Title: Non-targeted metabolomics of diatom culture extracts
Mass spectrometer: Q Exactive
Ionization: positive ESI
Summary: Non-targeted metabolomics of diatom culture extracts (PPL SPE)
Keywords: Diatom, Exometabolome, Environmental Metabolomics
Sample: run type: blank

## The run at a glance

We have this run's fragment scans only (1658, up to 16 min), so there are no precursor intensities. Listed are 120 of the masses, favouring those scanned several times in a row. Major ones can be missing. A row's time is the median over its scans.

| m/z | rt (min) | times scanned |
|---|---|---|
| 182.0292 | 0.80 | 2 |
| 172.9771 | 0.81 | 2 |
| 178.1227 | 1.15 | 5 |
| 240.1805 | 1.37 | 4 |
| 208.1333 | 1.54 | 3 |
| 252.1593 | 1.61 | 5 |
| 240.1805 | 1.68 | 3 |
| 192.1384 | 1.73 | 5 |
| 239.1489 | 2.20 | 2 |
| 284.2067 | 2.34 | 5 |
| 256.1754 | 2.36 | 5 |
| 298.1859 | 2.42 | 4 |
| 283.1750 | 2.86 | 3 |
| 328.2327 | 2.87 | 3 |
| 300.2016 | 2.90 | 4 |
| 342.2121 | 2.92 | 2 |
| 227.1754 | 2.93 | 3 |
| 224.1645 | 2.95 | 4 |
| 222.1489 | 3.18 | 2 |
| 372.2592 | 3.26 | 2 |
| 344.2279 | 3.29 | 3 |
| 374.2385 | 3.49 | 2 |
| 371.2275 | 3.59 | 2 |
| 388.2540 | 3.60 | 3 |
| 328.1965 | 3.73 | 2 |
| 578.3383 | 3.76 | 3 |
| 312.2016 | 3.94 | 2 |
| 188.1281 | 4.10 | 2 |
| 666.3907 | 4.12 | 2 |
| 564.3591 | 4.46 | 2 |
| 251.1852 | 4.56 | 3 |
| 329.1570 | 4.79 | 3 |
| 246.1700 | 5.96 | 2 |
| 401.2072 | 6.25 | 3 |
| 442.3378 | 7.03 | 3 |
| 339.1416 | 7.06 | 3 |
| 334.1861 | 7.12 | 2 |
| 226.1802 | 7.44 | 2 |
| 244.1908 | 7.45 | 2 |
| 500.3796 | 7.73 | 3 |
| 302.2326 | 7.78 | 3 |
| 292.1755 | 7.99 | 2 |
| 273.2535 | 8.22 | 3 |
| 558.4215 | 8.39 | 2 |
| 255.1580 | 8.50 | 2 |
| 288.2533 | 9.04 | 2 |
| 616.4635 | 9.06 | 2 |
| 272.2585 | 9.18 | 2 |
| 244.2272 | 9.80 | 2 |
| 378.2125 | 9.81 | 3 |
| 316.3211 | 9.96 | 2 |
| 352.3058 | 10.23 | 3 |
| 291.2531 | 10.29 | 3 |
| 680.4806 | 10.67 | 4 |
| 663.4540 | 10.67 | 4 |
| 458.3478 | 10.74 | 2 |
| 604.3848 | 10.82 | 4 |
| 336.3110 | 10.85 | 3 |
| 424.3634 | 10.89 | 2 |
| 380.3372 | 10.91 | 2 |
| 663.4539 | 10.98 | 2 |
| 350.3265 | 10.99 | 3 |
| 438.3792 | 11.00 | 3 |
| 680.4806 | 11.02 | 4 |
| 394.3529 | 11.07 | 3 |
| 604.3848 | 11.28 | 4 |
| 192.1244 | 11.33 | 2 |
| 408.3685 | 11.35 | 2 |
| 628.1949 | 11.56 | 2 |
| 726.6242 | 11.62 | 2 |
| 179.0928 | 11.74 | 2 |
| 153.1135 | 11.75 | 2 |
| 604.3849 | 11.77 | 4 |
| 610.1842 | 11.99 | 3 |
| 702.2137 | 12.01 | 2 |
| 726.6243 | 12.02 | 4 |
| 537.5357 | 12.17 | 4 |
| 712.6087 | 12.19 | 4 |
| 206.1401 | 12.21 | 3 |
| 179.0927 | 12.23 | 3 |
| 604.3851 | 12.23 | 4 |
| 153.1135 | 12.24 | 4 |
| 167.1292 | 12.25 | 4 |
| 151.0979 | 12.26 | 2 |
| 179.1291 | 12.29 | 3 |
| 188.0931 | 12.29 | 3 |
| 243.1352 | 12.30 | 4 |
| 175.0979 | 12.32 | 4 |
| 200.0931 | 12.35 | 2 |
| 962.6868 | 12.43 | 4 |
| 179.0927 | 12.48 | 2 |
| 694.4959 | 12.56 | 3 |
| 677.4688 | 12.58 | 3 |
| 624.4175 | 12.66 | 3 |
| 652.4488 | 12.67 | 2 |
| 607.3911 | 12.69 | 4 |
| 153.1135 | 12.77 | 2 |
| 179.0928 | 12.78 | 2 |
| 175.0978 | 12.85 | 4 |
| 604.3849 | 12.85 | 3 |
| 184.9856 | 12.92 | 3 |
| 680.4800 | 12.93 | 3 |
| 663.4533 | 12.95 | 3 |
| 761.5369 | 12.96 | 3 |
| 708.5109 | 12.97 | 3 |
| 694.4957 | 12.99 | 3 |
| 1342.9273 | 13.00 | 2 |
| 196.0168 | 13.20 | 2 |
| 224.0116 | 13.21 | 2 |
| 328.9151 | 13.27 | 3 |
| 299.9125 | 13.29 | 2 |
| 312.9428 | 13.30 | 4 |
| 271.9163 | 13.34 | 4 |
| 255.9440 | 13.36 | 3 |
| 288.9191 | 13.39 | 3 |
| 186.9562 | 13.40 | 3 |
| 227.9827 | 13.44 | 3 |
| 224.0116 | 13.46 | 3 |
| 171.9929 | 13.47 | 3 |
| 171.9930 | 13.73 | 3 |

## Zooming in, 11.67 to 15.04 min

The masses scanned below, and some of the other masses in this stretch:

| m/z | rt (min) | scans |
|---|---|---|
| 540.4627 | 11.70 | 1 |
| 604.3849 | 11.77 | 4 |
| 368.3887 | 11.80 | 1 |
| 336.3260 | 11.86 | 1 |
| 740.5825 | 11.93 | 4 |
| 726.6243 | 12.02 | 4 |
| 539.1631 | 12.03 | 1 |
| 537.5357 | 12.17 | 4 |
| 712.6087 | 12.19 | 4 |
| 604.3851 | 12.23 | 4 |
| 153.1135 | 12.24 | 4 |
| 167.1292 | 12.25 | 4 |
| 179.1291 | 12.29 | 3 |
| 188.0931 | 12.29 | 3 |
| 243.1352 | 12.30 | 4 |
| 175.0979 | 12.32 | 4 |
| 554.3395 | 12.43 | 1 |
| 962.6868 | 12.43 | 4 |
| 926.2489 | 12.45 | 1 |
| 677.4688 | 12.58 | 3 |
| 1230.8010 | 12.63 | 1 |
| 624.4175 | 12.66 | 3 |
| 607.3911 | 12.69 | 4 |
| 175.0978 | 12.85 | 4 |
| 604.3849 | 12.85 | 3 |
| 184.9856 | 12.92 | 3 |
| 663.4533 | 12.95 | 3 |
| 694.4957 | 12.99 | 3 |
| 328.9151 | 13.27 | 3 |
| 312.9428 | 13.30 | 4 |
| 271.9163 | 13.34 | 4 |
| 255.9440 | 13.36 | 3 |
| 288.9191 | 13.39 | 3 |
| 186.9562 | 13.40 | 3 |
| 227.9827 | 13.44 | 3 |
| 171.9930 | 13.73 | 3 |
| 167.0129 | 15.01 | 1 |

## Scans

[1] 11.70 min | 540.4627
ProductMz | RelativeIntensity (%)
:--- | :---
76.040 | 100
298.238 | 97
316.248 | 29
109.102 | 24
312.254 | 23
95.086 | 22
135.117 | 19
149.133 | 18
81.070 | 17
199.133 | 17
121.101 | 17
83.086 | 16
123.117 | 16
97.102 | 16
[M+H]+ of C32H61NO5; a weak lead is CC(C)CCCCCCCCCCCC(=O)OC(CCCCCCCCCC(C)C)CC(=O)NCC(=O)O or something close to it. (p = 0.52). Class: Carboxylic acids and derivatives.
Annotated peaks: m/z 76.040 C2H6NO2+ | m/z 81.070 C6H9+ | m/z 83.086 C6H11+ | m/z 95.086 C7H11+ | m/z 97.102 C7H13+ | m/z 109.102 C8H13+ | m/z 121.101 C9H13+ | m/z 123.117 C9H15+ | m/z 135.117 C10H15+ | m/z 149.133 C11H17+ | m/z 199.133 C11H19O3+ | m/z 312.254 C18H34NO3+
Chance of each structure for C32H61NO5 [M+H]+: 0.36 CC(C)CCCCCCCCCCCC(=O)OC(CCCCCCCCCC(C)C)CC(=O)NCC(=O)O | 0.06 2-(8-pentadecanoyloxypentadecanoylamino)acetic acid, CCCCCCCCCCCCCCC(=O)OC(CCCCCCC)CCCCCCC(=O)NCC(=O)O | 0.04 CC(C)CCCCCCCCCCC(=O)OC(CCCCCCCCCCC(C)C)CC(=O)NCC(=O)O | 0.54 none of these

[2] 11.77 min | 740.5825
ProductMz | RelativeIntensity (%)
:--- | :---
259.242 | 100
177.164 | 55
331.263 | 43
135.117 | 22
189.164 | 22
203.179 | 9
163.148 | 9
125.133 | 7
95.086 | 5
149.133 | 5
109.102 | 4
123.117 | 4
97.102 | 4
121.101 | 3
Ion C46H78NO6+, likely [M+NH4]+ of C46H74O6; structure open. (p = 0.82).
Annotated peaks: m/z 95.086 C7H11+ | m/z 109.102 C8H13+ | m/z 125.133 C9H17+ | m/z 135.117 C10H15+ | m/z 149.133 C11H17+ | m/z 163.148 C12H19+ | m/z 177.164 C13H21+ | m/z 189.164 C14H21+ | m/z 203.179 C15H23+ | m/z 259.242 C19H31+
Chance of each structure for C46H74O6 [M+NH4]+: 0.11 CC(C)C1CCC2C(=CCC3C(C)(C(=O)OCCOCCOCCOC(=O)C4(C)CCCC5(C)C6CCC(C(C)C)CC6=CCC45)CCCC23C)C1 (in silico) | 0.89 none of these

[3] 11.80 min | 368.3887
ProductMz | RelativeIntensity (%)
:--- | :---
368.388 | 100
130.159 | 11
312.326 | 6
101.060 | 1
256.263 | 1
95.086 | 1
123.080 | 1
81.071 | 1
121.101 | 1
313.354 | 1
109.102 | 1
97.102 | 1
Losses from the precursor: C4H8 to 312.326. Candidate ion formulas, none certain: C24H50NO+, score 0.69. If right, neutral C24H49NO, [M+H]+. If C24H50NO+: assigned product ions: 312.326 C20H42NO+, 130.159 C8H20N+, 121.101 C9H13+, 109.102 C8H13+, 97.102 C7H13+, 95.086 C7H11+, 81.071 C6H9+.

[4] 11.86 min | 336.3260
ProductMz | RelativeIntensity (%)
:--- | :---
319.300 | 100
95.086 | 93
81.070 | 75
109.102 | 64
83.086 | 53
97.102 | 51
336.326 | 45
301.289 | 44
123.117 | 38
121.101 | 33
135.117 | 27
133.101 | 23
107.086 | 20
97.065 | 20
The ion is C22H42NO+. (p = 0.99).
Annotated peaks: m/z 81.070 C6H9+ | m/z 83.086 C6H11+ | m/z 95.086 C7H11+ | m/z 97.065 C6H9O+ | m/z 97.102 C7H13+ | m/z 107.086 C8H11+ | m/z 109.102 C8H13+ | m/z 121.101 C9H13+ | m/z 123.117 C9H15+ | m/z 133.101 C10H13+ | m/z 135.117 C10H15+ | m/z 336.326 C22H42NO+ precursor

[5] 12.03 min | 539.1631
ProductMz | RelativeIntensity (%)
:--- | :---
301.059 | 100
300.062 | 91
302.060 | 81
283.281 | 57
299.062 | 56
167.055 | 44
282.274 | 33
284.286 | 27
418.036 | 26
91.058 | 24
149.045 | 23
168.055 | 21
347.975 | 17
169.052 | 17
Fragments with one fitting formula: 149.045 C5H9O5+.

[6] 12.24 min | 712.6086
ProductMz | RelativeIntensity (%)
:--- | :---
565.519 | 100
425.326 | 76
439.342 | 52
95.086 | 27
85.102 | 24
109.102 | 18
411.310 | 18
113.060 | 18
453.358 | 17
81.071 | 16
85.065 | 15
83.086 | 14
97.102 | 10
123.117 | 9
Best ion formula, uncertain: C42H82NO7+.
Annotated peaks: m/z 81.071 C6H9+ | m/z 83.086 C6H11+ | m/z 85.065 C5H9O+ | m/z 85.102 C6H13+ | m/z 95.086 C7H11+ | m/z 97.102 C7H13+ | m/z 109.102 C8H13+ | m/z 113.060 C6H9O2+ | m/z 123.117 C9H15+ | m/z 425.326 C25H45O5+ | m/z 439.342 C26H47O5+ | m/z 565.519 C36H69O4+ loss of C6H13NO3

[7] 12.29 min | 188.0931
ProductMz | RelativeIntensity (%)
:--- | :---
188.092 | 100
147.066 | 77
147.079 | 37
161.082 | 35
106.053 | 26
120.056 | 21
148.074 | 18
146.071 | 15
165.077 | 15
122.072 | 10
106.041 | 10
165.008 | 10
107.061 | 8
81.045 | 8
The ion is C9H10N5+. (p = 0.98).
Annotated peaks: m/z 81.045 C4H5N2+ loss of C5H5N3 | m/z 106.041 C5H4N3+ loss of C4H6N2 | m/z 106.053 C6H6N2+• | m/z 107.061 C6H7N2+ loss of C3H3N3 | m/z 120.056 C6H6N3+ loss of C3H4N2 | m/z 122.072 C6H8N3+ loss of C3H2N2 | m/z 146.071 C8H8N3+ loss of CH2N2 | m/z 148.074 C7H8N4+• | m/z 161.082 C8H9N4+ loss of HCN | m/z 188.092 C9H10N5+ precursor

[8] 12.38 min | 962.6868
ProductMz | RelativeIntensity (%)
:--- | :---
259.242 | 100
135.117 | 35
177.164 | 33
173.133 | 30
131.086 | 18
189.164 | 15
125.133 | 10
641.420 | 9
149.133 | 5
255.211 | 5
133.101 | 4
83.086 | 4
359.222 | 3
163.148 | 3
Best ion formula, uncertain: C62H92NO7+. (p = 0.51).
Annotated peaks: m/z 125.133 C9H17+ | m/z 131.086 C10H11+ | m/z 135.117 C10H15+ | m/z 149.133 C11H17+ | m/z 173.133 C13H17+ | m/z 177.164 C13H21+ | m/z 189.164 C14H21+ | m/z 255.211 C19H27+ | m/z 259.242 C19H31+ | m/z 641.420 C42H57O5+

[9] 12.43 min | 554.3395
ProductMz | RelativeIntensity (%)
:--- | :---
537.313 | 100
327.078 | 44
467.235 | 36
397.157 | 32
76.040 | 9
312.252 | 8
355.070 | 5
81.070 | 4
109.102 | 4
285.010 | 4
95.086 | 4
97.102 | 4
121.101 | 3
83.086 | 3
Best ion formula, uncertain: C33H49NO4P+. (p = 0.73).
Annotated peaks: m/z 81.070 C6H9+ | m/z 397.157 C23H26O4P+ loss of C10H23N | m/z 467.235 C28H36O4P+ loss of C5H13N | m/z 537.313 C33H46O4P+ loss of NH3
Chance of each structure for C33H45O4P [M+NH4]+: 0.46 tris[4-(2-methylbutan-2-yl)phenyl] phosphate, CCC(C)(C)c1ccc(OP(=O)(Oc2ccc(C(C)(C)CC)cc2)Oc2ccc(C(C)(C)CC)cc2)cc1 | 0.05 tris(4-pentylphenyl) phosphate, CCCCCc1ccc(OP(=O)(Oc2ccc(CCCCC)cc2)Oc2ccc(CCCCC)cc2)cc1 | 0.49 none of these

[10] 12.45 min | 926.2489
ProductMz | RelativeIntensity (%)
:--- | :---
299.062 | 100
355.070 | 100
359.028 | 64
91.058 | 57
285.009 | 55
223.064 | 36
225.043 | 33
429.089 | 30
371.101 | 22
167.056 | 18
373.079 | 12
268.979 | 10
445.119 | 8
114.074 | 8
Reads as siloxane background ion. (p = 0.95)

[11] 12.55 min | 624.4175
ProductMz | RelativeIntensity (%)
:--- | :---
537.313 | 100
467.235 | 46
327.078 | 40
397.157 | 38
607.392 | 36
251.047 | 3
Ion C38H59NO4P+, likely [M+NH4]+ of C38H55O4P; structure open. (p = 0.78).
Annotated peaks: m/z 397.157 C23H26O4P+ | m/z 467.235 C28H36O4P+ loss of C10H23N | m/z 537.313 C33H46O4P+ loss of C5H13N | m/z 607.392 C38H56O4P+ loss of NH3
Chance of each structure for C38H55O4P [M+NH4]+: 0.12 CCC(C)(C)c1ccc(OP(=O)(Oc2ccccc2)Oc2ccc(C(C)(C)CC)cc2C(C)(C)CC)c(C(C)(C)CC)c1 (in silico) | 0.03 CCC(C)(C)c1ccc(OP(=O)(Oc2ccc(C(C)(C)CC)cc2)Oc2ccc(C(C)(C)CC)cc2C(C)(C)CC)cc1 (in silico) | 0.85 none of these

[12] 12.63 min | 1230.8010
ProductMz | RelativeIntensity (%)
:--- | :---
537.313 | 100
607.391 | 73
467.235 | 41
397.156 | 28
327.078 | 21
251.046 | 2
Comes out with scan 11, and the two masses fit one molecule, C38H55O4P, as [M+NH4]+ there and [2M+NH4]+ here. So this ion is probably C76H114NO8P2+.

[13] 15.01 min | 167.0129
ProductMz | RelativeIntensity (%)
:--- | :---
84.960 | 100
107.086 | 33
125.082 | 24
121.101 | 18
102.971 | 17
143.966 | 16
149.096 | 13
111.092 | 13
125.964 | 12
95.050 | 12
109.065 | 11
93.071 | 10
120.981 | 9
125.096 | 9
Unassigned.

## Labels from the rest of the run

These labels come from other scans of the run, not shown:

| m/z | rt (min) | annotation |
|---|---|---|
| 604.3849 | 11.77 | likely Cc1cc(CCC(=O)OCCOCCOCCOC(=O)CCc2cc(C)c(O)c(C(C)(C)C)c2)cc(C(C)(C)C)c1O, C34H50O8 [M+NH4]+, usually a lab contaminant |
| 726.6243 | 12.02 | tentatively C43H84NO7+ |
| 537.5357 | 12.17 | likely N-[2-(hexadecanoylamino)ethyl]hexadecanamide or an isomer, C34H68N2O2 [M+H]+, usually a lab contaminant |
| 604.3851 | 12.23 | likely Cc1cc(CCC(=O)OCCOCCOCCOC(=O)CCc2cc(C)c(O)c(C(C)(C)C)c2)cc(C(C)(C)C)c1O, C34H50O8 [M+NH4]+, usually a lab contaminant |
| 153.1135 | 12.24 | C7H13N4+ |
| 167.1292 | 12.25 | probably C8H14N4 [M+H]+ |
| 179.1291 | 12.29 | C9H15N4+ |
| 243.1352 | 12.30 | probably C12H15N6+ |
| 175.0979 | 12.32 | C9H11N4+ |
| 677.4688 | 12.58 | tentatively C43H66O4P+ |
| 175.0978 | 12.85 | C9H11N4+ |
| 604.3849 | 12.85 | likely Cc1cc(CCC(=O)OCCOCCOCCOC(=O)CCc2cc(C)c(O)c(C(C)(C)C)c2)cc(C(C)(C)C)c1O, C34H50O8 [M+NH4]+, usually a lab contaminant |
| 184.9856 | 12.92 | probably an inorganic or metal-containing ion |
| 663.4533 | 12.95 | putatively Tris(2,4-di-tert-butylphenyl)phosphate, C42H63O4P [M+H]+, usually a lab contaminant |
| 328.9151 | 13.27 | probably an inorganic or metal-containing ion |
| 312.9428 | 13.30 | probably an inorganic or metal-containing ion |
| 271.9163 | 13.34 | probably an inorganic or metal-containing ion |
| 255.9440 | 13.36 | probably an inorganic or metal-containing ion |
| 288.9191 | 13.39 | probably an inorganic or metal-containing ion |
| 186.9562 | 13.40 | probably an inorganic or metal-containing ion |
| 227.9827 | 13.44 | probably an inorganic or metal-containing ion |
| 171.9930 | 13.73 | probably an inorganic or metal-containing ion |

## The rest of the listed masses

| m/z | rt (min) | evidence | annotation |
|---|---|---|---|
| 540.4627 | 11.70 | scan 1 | tentatively CC(C)CCCCCCCCCCCC(=O)OC(CCCCCCCCCC(C)C)CC(=O)NCC(=O)O or an isomer, C32H61NO5 [M+H]+ |
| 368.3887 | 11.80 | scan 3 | no label |
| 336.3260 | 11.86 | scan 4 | C22H42NO+ |
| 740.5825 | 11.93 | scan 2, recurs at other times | probably C46H74O6 [M+NH4]+ (perhaps background, or a peak's tail) |
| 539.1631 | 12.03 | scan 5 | no label |
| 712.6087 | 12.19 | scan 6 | tentatively C42H82NO7+ |
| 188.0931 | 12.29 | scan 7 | C9H10N5+ |
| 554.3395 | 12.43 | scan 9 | tentatively C33H49NO4P+ |
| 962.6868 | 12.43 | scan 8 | tentatively C62H92NO7+ |
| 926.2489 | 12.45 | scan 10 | probably a siloxane background ion |
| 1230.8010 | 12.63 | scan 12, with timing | probably [2M+NH4]+ of the molecule that gives 624.4175 (C38H55O4P) |
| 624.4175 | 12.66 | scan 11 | probably C38H55O4P [M+NH4]+ |
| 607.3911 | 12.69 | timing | probably [M+H]+ of the molecule that gives 624.4175 (C38H55O4P) |
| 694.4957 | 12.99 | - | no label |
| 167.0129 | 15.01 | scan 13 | no label |

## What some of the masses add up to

- At 12.66 min, 3 masses probably come from one molecule, C38H55O4P: 624.4175 [M+NH4]+, 607.3911 [M+H]+ and 1230.8010 [2M+NH4]+.